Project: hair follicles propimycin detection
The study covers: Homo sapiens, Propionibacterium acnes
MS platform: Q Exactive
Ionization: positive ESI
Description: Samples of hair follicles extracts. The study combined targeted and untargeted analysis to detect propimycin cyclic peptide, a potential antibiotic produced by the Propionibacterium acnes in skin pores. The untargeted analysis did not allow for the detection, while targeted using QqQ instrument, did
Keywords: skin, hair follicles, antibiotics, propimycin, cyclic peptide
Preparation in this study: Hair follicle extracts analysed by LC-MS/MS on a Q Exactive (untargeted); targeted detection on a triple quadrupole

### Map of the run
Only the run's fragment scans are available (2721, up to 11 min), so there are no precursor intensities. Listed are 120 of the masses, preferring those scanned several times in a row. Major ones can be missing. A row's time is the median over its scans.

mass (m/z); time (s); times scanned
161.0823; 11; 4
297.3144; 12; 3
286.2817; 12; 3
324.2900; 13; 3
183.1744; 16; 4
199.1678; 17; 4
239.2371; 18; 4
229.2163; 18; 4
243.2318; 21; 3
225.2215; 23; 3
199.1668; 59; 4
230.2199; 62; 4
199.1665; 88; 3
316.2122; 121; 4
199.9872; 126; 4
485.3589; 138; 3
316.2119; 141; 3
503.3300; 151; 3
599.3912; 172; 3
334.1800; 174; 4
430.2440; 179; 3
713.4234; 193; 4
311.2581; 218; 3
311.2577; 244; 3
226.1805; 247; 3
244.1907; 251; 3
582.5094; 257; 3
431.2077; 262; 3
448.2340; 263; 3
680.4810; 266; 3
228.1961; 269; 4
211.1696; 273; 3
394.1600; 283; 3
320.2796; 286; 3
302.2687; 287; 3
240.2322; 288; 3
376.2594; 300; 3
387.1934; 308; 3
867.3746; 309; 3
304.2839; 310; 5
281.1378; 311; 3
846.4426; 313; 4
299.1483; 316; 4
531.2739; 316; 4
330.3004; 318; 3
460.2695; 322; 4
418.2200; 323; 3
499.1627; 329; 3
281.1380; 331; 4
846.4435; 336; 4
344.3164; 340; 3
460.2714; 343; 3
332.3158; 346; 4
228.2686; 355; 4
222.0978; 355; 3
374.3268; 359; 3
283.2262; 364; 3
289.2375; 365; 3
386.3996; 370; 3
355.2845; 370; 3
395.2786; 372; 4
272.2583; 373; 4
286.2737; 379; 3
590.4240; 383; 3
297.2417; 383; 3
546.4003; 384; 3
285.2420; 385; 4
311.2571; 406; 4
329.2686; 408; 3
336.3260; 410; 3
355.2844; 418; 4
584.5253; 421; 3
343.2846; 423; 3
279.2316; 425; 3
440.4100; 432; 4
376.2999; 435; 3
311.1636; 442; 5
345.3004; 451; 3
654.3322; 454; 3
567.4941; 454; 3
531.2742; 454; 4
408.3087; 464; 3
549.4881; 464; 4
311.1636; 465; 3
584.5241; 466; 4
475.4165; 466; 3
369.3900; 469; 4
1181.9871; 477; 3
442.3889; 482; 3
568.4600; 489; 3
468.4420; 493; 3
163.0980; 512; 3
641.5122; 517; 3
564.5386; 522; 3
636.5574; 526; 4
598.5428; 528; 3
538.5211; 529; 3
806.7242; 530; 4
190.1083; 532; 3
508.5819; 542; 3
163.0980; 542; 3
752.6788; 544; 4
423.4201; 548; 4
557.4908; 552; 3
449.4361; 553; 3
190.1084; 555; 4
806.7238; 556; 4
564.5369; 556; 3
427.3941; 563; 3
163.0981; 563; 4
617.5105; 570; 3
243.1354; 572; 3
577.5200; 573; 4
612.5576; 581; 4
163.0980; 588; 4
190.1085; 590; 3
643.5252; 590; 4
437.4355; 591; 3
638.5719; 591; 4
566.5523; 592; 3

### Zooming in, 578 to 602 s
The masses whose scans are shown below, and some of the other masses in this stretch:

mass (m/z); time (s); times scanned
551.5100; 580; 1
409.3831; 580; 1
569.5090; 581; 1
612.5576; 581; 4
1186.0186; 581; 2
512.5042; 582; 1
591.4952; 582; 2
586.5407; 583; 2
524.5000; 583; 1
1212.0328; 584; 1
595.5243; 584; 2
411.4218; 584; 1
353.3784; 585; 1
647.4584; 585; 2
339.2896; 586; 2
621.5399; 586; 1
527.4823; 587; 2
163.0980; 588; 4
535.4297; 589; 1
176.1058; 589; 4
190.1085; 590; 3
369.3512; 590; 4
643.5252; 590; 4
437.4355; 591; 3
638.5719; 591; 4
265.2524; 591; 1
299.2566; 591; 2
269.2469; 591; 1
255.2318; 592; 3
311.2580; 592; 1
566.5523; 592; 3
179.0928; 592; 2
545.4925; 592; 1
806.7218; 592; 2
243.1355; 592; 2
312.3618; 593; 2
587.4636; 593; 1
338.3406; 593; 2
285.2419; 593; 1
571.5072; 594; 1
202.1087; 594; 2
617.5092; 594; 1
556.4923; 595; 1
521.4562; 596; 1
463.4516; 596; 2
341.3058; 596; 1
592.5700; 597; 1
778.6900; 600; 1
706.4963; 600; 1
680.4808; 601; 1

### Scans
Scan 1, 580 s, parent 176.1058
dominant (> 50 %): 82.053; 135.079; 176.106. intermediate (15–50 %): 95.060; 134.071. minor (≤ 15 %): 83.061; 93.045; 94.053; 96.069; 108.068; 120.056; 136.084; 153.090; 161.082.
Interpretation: Low-mass fragments fit 134.071 C7H8N3+, 120.056 C6H6N3+.

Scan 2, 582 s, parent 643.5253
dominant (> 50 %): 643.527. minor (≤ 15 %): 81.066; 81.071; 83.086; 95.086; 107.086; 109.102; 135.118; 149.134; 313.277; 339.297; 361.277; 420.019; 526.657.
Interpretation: Ion formula probably C39H72NaO5+.

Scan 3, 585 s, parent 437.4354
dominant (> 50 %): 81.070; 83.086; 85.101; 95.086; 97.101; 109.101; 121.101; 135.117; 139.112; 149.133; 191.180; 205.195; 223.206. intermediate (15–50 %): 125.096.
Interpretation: Tentative formulas, best first: C29H57O2+, score 0.86. If C29H57O2+: assigned product ions: 223.206 C15H27O+, 205.195 C15H25+, 191.180 C14H23+, 139.112 C9H15O+, 125.096 C8H13O+, 109.101 C8H13+, 97.101 C7H13+, 95.086 C7H11+, 85.101 C6H13+, 83.086 C6H11+, 81.070 C6H9+.

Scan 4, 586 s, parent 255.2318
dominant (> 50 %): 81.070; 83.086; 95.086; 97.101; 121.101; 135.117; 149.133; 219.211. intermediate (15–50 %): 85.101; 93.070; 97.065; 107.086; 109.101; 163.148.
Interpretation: Composition C16H31O2+; not identified further. Estimated probability 1.00. Class: Fatty Acyls.
Annotated peaks:
  81.070 = C6H9+ (C10H22O2 lost)
  83.086 = C6H11+ (C10H20O2 lost)
  85.101 = C6H13+ (C10H18O2 lost)
  93.070 = C7H9+
  95.086 = C7H11+ (C9H20O2 lost)
  97.065 = C6H9O+ (C10H22O lost)
  97.101 = C7H13+ (C9H18O2 lost)
  107.086 = C8H11+
  109.101 = C8H13+ (C8H18O2 lost)
  219.211 = C16H27+ (2 H2O lost)

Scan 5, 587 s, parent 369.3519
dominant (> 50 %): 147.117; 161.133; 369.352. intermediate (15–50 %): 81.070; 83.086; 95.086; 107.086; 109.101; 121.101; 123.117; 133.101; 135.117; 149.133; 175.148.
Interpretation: Composition C27H45+; not identified further. Estimated probability 1.00. Class: Steroids and steroid derivatives.
Annotated peaks:
  81.070 = C6H9+
  83.086 = C6H11+
  95.086 = C7H11+
  107.086 = C8H11+
  109.101 = C8H13+
  133.101 = C10H13+
  147.117 = C11H15+
  161.133 = C12H17+
  175.148 = C13H19+ (C14H26 lost)
  369.352 = precursor

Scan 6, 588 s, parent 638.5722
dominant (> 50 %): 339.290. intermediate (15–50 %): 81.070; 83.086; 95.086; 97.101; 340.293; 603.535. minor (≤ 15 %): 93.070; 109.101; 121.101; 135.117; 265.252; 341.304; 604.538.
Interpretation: Level 3: DG 18:1_18:1 | C39H72O5 | [M+NH4]+. Chain lengths come from the fragments; sn-positions and double-bond positions are open.
Annotated peaks:
  81.070 = C6H9+
  83.086 = C6H11+
  93.070 = C7H9+
  95.086 = C7H11+
  97.101 = C7H13+
  109.101 = C8H13+
  265.252 = C18H33O+
  339.290 = C21H39O3+
  341.304 = C21H41O3+
  603.535 = C39H71O4+ (H2O + NH3 lost)

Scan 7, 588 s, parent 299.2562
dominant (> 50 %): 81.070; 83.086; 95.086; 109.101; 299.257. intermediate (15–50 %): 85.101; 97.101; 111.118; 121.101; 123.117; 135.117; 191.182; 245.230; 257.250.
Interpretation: Ion formula probably C18H35O3+. Estimated probability 0.78.
Annotated peaks:
  81.070 = C6H9+
  83.086 = C6H11+
  85.101 = C6H13+
  95.086 = C7H11+
  97.101 = C7H13+
  109.101 = C8H13+ (C10H22O3 lost)
  299.257 = precursor

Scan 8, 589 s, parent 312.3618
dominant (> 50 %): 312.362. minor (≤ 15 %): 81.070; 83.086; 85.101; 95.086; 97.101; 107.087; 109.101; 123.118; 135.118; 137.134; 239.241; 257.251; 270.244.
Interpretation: Low-mass fragments fit 109.101 C8H13+, 97.101 C7H13+, 95.086 C7H11+, 85.101 C6H13+, 83.086 C6H11+, 81.070 C6H9+. Tentative formulas, best first: C21H46N+, score 0.48.

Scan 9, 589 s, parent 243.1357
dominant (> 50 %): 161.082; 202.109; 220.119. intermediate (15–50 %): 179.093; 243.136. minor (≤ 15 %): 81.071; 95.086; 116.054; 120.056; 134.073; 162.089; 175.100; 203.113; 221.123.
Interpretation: Composition C12H15N6+; not identified further. This ion alone may not settle the call. Estimated probability 0.97.
Annotated peaks:
  81.071 = C6H9+ (C6H6N6 lost)
  95.086 = C7H11+ (C5H4N6 lost)
  120.056 = C6H6N3+ (C6H9N3 lost)
  161.082 = C8H9N4+ (C4H6N2 lost)
  202.109 = C10H12N5+ (C2H3N lost)
  243.136 = precursor

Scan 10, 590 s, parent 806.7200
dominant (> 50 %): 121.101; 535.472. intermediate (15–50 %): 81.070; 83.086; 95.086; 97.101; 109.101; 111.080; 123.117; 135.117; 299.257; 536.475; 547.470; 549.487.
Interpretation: triacylglycerol; TG 47:2; C50H92O6; [M+NH4]+.
Annotated peaks:
  81.070 = C6H9+
  83.086 = C6H11+
  95.086 = C7H11+
  97.101 = C7H13+
  109.101 = C8H13+
  111.080 = C7H11O+
  299.257 = C18H35O3+
  535.472 = C34H63O4+
  547.470 = C35H63O4+
  549.487 = C35H65O4+

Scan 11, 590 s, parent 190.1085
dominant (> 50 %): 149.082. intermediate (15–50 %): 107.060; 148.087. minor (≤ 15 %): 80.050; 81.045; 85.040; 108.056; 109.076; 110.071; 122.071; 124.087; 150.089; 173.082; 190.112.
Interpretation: Composition C9H12N5+; not identified further. Estimated probability 0.97.
Annotated peaks:
  80.050 = C5H6N+ (C4H6N4 lost)
  107.060 = C6H7N2+ (C3H5N3 lost)
  108.056 = C5H6N3+ (C4H6N2 lost)
  110.071 = C5H8N3+ (C4H4N2 lost)
  122.071 = C6H8N3+ (C3H4N2 lost)
  124.087 = C6H10N3+ (C3H2N2 lost)
  148.087 = C8H10N3+ (CH2N2 lost)
  149.082 = C7H9N4+ (C2H3N lost)
  173.082 = C9H9N4+ (NH3 lost)

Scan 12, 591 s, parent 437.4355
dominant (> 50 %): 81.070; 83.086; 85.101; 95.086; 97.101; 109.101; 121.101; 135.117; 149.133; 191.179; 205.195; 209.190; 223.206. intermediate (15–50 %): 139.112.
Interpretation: Tentative formulas, best first: C29H57O2+, score 0.85. If C29H57O2+: fragments: 223.206 C15H27O+, 209.190 C14H25O+, 205.195 C15H25+, 191.179 C14H23+, 139.112 C9H15O+, 109.101 C8H13+, 97.101 C7H13+, 95.086 C7H11+, 85.101 C6H13+, 83.086 C6H11+, 81.070 C6H9+.

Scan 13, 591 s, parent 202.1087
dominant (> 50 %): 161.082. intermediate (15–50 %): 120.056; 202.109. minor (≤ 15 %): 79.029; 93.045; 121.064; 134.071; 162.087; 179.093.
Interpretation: Composition C10H12N5+; not identified further. Estimated probability 0.99.
Annotated peaks:
  79.029 = C4H3N2+ (C6H9N3 lost)
  93.045 = C5H5N2+ (C5H7N3 lost)
  120.056 = C6H6N3+ (C4H6N2 lost)
  134.071 = C7H8N3+ (C3H4N2 lost)
  161.082 = C8H9N4+ (C2H3N lost)
  202.109 = precursor

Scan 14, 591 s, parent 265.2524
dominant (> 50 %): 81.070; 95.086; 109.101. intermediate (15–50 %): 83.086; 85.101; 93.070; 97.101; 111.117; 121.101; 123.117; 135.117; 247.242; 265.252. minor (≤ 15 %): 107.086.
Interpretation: Composition C18H33O+; not identified further. Estimated probability 1.00.
Annotated peaks:
  81.070 = C6H9+ (C12H24O lost)
  83.086 = C6H11+ (C12H22O lost)
  85.101 = C6H13+ (C12H20O lost)
  93.070 = C7H9+ (C11H24O lost)
  95.086 = C7H11+ (C11H22O lost)
  97.101 = C7H13+ (C11H20O lost)
  107.086 = C8H11+ (C10H22O lost)
  109.101 = C8H13+ (C10H20O lost)
  111.117 = C8H15+ (C10H18O lost)
  247.242 = C18H31+ (H2O lost)
  265.252 = precursor

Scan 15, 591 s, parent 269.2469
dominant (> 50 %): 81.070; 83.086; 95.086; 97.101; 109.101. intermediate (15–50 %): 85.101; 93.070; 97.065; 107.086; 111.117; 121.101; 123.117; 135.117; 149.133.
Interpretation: Composition C17H33O2+; not identified further. Estimated probability 1.00.
Annotated peaks:
  81.070 = C6H9+ (C11H24O2 lost)
  83.086 = C6H11+ (C11H22O2 lost)
  85.101 = C6H13+ (C11H20O2 lost)
  93.070 = C7H9+
  95.086 = C7H11+ (C10H22O2 lost)
  97.065 = C6H9O+ (C11H24O lost)
  97.101 = C7H13+ (C10H20O2 lost)
  107.086 = C8H11+
  109.101 = C8H13+ (C9H20O2 lost)
  111.117 = C8H15+ (C9H18O2 lost)

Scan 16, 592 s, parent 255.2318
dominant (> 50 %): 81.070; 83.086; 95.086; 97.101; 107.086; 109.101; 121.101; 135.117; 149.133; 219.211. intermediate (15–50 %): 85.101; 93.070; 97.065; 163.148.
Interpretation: Composition C16H31O2+; not identified further. Estimated probability 1.00. Class: Fatty Acyls.
Annotated peaks:
  81.070 = C6H9+ (C10H22O2 lost)
  83.086 = C6H11+ (C10H20O2 lost)
  85.101 = C6H13+ (C10H18O2 lost)
  93.070 = C7H9+
  95.086 = C7H11+ (C9H20O2 lost)
  97.065 = C6H9O+ (C10H22O lost)
  97.101 = C7H13+ (C9H18O2 lost)
  107.086 = C8H11+
  109.101 = C8H13+ (C8H18O2 lost)
  219.211 = C16H27+ (2 H2O lost)

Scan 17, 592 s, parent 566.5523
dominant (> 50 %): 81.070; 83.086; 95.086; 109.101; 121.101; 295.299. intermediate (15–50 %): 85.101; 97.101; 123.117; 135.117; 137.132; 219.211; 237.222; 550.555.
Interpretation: Tentatively the lipid Cer 36:1;O2 (C36H71NO3, [M+H]+). A better scan would help confirm this. Estimated probability 0.52.
Annotated peaks:
  81.070 = C6H9+
  83.086 = C6H11+
  85.101 = C6H13+
  95.086 = C7H11+
  97.101 = C7H13+
  109.101 = C8H13+
  137.132 = C10H17+
  219.211 = C16H27+
  237.222 = C16H29O+
  295.299 = C20H39O+

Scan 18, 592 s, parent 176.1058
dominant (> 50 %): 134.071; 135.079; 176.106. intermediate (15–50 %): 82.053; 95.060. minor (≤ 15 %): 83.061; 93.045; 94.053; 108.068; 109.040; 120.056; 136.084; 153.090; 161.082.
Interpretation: Low-mass fragments fit 134.071 C7H8N3+, 120.056 C6H6N3+.

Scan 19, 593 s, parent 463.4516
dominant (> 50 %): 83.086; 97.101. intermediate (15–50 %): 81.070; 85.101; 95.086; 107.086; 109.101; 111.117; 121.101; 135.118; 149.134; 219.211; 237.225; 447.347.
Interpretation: The ion is best explained as C31H59O2+.
Annotated peaks:
  81.070 = C6H9+
  83.086 = C6H11+
  85.101 = C6H13+
  95.086 = C7H11+
  97.101 = C7H13+
  107.086 = C8H11+
  109.101 = C8H13+
  111.117 = C8H15+
  219.211 = C16H27+

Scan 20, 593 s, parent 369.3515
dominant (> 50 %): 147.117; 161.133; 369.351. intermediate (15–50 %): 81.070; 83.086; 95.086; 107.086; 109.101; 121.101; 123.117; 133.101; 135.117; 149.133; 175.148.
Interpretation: Composition C27H45+; not identified further. Estimated probability 1.00. Class: Steroids and steroid derivatives.
Annotated peaks:
  81.070 = C6H9+
  83.086 = C6H11+
  95.086 = C7H11+
  107.086 = C8H11+
  109.101 = C8H13+
  133.101 = C10H13+
  147.117 = C11H15+
  161.133 = C12H17+
  175.148 = C13H19+ (C14H26 lost)
  369.351 = precursor

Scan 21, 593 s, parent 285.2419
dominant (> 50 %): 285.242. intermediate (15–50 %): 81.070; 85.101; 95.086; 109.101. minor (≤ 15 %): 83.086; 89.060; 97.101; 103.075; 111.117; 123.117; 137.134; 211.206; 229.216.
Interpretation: Tentatively the lipid MG 14:0 (C17H34O4, [M+H-H2O]+). Estimated probability 0.68.
Annotated peaks:
  81.070 = C6H9+
  83.086 = C6H11+
  85.101 = C6H13+
  95.086 = C7H11+ (C10H22O3 lost)
  97.101 = C7H13+ (C10H20O3 lost)
  103.075 = C5H11O2+ (C12H22O lost)
  109.101 = C8H13+ (C9H20O3 lost)
  111.117 = C8H15+ (C9H18O3 lost)
  211.206 = C14H27O+ (C3H6O2 lost)
  229.216 = C14H29O2+ (C3H4O lost)
  285.242 = precursor

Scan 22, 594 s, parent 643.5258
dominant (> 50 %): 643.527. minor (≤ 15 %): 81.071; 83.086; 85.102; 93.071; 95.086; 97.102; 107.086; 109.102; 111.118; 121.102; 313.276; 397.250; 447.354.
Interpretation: Appears at about the same time as scan 6, and the two masses fit one molecule, C39H72O5, as [M+NH4]+ there and [M+Na]+ here. The ion is then C39H72NaO5+.
Annotated peaks:
  81.071 = C6H9+
  83.086 = C6H11+
  85.102 = C6H13+
  93.071 = C7H9+
  95.086 = C7H11+
  97.102 = C7H13+
  107.086 = C8H11+
  643.527 = precursor

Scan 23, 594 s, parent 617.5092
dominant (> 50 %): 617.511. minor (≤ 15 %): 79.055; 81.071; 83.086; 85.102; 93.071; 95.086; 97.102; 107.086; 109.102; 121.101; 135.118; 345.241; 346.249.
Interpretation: Ion formula probably C37H70NaO5+.
Annotated peaks:
  79.055 = C6H7+
  81.071 = C6H9+
  83.086 = C6H11+
  85.102 = C6H13+
  93.071 = C7H9+
  95.086 = C7H11+
  97.102 = C7H13+
  107.086 = C8H11+
  109.102 = C8H13+
  345.241 = C20H34NaO3+
  617.511 = precursor

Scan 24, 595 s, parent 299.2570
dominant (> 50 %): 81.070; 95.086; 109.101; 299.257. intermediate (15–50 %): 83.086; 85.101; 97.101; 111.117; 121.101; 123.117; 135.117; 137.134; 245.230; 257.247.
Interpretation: Ion formula probably C18H35O3+. Estimated probability 0.78.
Annotated peaks:
  81.070 = C6H9+
  83.086 = C6H11+
  85.101 = C6H13+
  95.086 = C7H11+
  97.101 = C7H13+
  109.101 = C8H13+ (C10H22O3 lost)
  111.117 = C8H15+ (C10H20O3 lost)
  257.247 = C16H33O2+ (C2H2O lost)
  299.257 = precursor

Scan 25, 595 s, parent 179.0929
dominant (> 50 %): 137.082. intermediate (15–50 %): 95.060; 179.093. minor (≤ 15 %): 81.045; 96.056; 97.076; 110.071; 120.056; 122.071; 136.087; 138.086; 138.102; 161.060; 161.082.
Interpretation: C8H11N4O+; most likely C8H10N4O as [M+H]+. No structure assigned. Estimated probability 0.83.
Annotated peaks:
  81.045 = C4H5N2+ (C4H6N2O lost)
  95.060 = C5H7N2+ (C3H4N2O lost)
  96.056 = C4H6N3+ (C4H5NO lost)
  97.076 = C5H9N2+ (C3H2N2O lost)
  110.071 = C5H8N3+ (C3H3NO lost)
  120.056 = C6H6N3+ (C2H5NO lost)
  122.071 = C6H8N3+ (C2H3NO lost)
  136.087 = C7H10N3+ (HNCO lost)
  137.082 = C6H9N4+ (C2H2O lost)
  161.082 = C8H9N4+ (H2O lost)
  179.093 = precursor

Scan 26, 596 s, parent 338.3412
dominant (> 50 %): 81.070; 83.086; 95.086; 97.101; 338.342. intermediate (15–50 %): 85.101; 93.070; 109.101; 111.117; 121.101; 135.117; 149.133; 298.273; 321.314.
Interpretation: C22H44NO+; most likely C22H43NO as [M+H]+. No structure assigned. Estimated probability 0.96. Class: Fatty Acyls.
Annotated peaks:
  81.070 = C6H9+
  83.086 = C6H11+
  85.101 = C6H13+
  93.070 = C7H9+
  95.086 = C7H11+
  97.101 = C7H13+
  109.101 = C8H13+
  111.117 = C8H15+
  321.314 = C22H41O+ (NH3 lost)
  338.342 = precursor

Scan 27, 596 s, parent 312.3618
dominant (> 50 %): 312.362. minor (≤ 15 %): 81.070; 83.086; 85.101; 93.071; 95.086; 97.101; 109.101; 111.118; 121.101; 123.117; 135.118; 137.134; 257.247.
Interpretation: Tentative formulas, best first: C21H46N+, score 0.56. If C21H46N+: assigned ions: 97.101 C7H13+, 85.101 C6H13+, 83.086 C6H11+.

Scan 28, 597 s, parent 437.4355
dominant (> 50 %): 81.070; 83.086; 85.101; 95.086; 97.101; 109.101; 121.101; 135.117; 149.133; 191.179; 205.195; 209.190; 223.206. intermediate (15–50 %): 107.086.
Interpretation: Tentative formulas, best first: C29H57O2+, score 0.85. If C29H57O2+: fragment formulas: 223.206 C15H27O+, 209.190 C14H25O+, 205.195 C15H25+, 191.179 C14H23+, 109.101 C8H13+, 107.086 C8H11+, 97.101 C7H13+, 95.086 C7H11+, 85.101 C6H13+, 83.086 C6H11+, 81.070 C6H9+.

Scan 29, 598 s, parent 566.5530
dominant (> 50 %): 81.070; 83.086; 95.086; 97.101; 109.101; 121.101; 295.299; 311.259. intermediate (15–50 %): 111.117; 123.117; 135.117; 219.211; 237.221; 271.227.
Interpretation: Ion formula probably C36H72NO3+. A better scan would help confirm this. Estimated probability 0.84.
Annotated peaks:
  81.070 = C6H9+
  83.086 = C6H11+
  95.086 = C7H11+
  97.101 = C7H13+
  109.101 = C8H13+
  111.117 = C8H15+
  219.211 = C16H27+
  237.221 = C16H29O+
  271.227 = C16H31O3+
  295.299 = C20H39O+
  311.259 = C19H35O3+

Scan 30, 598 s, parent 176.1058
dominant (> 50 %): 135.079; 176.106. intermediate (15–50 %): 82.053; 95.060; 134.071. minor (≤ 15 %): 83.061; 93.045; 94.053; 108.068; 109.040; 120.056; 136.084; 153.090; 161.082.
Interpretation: Low-mass fragments fit 134.071 C7H8N3+, 120.056 C6H6N3+.

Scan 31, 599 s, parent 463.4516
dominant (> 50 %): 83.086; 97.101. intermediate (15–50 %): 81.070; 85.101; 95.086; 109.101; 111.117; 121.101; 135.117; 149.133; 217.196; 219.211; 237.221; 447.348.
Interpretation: Tentative formulas, best first: C31H59O2+, score 0.84. If C31H59O2+: fragment formulas: 237.221 C16H29O+, 219.211 C16H27+, 217.196 C16H25+, 111.117 C8H15+, 109.101 C8H13+, 97.101 C7H13+, 95.086 C7H11+, 85.101 C6H13+, 83.086 C6H11+, 81.070 C6H9+.

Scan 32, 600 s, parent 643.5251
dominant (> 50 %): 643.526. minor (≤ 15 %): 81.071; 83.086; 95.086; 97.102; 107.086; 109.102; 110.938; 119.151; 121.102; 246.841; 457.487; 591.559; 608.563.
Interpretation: This mass peaks at the same time as that of scan 6, and together they fit one molecule, C39H72O5, as [M+NH4]+ there and [M+Na]+ here. That would make the ion C39H72NaO5+.
Annotated peaks:
  81.071 = C6H9+
  83.086 = C6H11+
  95.086 = C7H11+
  97.102 = C7H13+
  107.086 = C8H11+
  109.102 = C8H13+
  643.526 = precursor

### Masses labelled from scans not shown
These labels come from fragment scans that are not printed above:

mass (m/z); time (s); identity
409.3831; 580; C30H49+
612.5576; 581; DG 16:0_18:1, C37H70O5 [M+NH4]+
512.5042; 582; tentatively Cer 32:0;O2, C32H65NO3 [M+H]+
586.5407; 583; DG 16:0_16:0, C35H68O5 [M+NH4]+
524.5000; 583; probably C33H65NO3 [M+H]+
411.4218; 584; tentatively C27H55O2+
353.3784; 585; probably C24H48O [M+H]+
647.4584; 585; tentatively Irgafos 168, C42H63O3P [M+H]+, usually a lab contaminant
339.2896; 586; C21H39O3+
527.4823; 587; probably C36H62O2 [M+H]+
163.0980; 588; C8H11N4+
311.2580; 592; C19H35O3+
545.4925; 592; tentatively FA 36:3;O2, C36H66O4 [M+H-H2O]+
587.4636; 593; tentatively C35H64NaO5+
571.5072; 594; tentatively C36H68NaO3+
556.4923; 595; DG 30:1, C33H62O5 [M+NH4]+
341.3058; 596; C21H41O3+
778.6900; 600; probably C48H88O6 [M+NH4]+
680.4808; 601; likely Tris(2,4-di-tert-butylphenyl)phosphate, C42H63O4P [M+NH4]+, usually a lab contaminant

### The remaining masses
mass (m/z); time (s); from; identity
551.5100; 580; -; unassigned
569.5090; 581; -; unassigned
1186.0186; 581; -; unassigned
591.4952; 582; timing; probably [M+Na]+ of the molecule that gives 586.5407 (DG 16:0_16:0)
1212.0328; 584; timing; probably [2M+Na]+ of the molecule that gives 612.5576 (DG 16:0_18:1)
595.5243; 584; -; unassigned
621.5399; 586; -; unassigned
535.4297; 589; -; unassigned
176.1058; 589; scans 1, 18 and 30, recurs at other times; unassigned (perhaps background, or a peak's tail)
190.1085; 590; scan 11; C9H12N5+
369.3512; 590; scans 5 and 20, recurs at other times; C27H45+ (perhaps background, or a peak's tail)
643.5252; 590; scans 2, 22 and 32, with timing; probably [M+Na]+ of the molecule that gives 638.5719 (DG 18:1_18:1)
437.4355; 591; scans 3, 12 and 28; unassigned
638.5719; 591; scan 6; DG 18:1_18:1, C39H72O5 [M+NH4]+
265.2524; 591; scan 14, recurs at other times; C18H33O+ (perhaps background, or a peak's tail)
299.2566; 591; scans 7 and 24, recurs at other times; tentatively C18H35O3+ (perhaps background, or a peak's tail)
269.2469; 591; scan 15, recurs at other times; C17H33O2+ (perhaps background, or a peak's tail)
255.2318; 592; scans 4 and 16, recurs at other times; C16H31O2+ (perhaps background, or a peak's tail)
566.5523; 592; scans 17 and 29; tentatively Cer 36:1;O2, C36H71NO3 [M+H]+
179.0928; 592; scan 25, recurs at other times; probably C8H10N4O [M+H]+ (perhaps background, or a peak's tail)
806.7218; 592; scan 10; TG 47:2, C50H92O6 [M+NH4]+
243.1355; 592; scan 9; probably C12H15N6+
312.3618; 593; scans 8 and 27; unassigned
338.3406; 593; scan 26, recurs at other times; probably C22H43NO [M+H]+ (perhaps background, or a peak's tail)
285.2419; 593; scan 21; tentatively MG 14:0, C17H34O4 [M+H-H2O]+
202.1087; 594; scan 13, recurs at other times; C10H12N5+ (perhaps background, or a peak's tail)
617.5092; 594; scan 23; tentatively C37H70NaO5+
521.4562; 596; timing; probably [M+H-H2O]+ of the molecule that gives 556.4923 (DG 30:1)
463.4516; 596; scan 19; C31H59O2+
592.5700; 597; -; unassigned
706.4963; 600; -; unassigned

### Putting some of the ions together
- At 581 s, 2 masses probably come from one molecule, DG 16:0_18:1 (C37H70O5): 612.5576 [M+NH4]+ and 1212.0328 [2M+Na]+.
- At 583 s, 2 masses probably come from one molecule, DG 16:0_16:0 (C35H68O5): 586.5407 [M+NH4]+ and 591.4952 [M+Na]+.
- At 591 s, 2 masses probably come from one molecule, DG 18:1_18:1 (C39H72O5): 638.5719 [M+NH4]+ and 643.5252 [M+Na]+.
- At 595 s, 2 masses probably come from one molecule, DG 30:1 (C33H62O5): 556.4923 [M+NH4]+ and 521.4562 [M+H-H2O]+.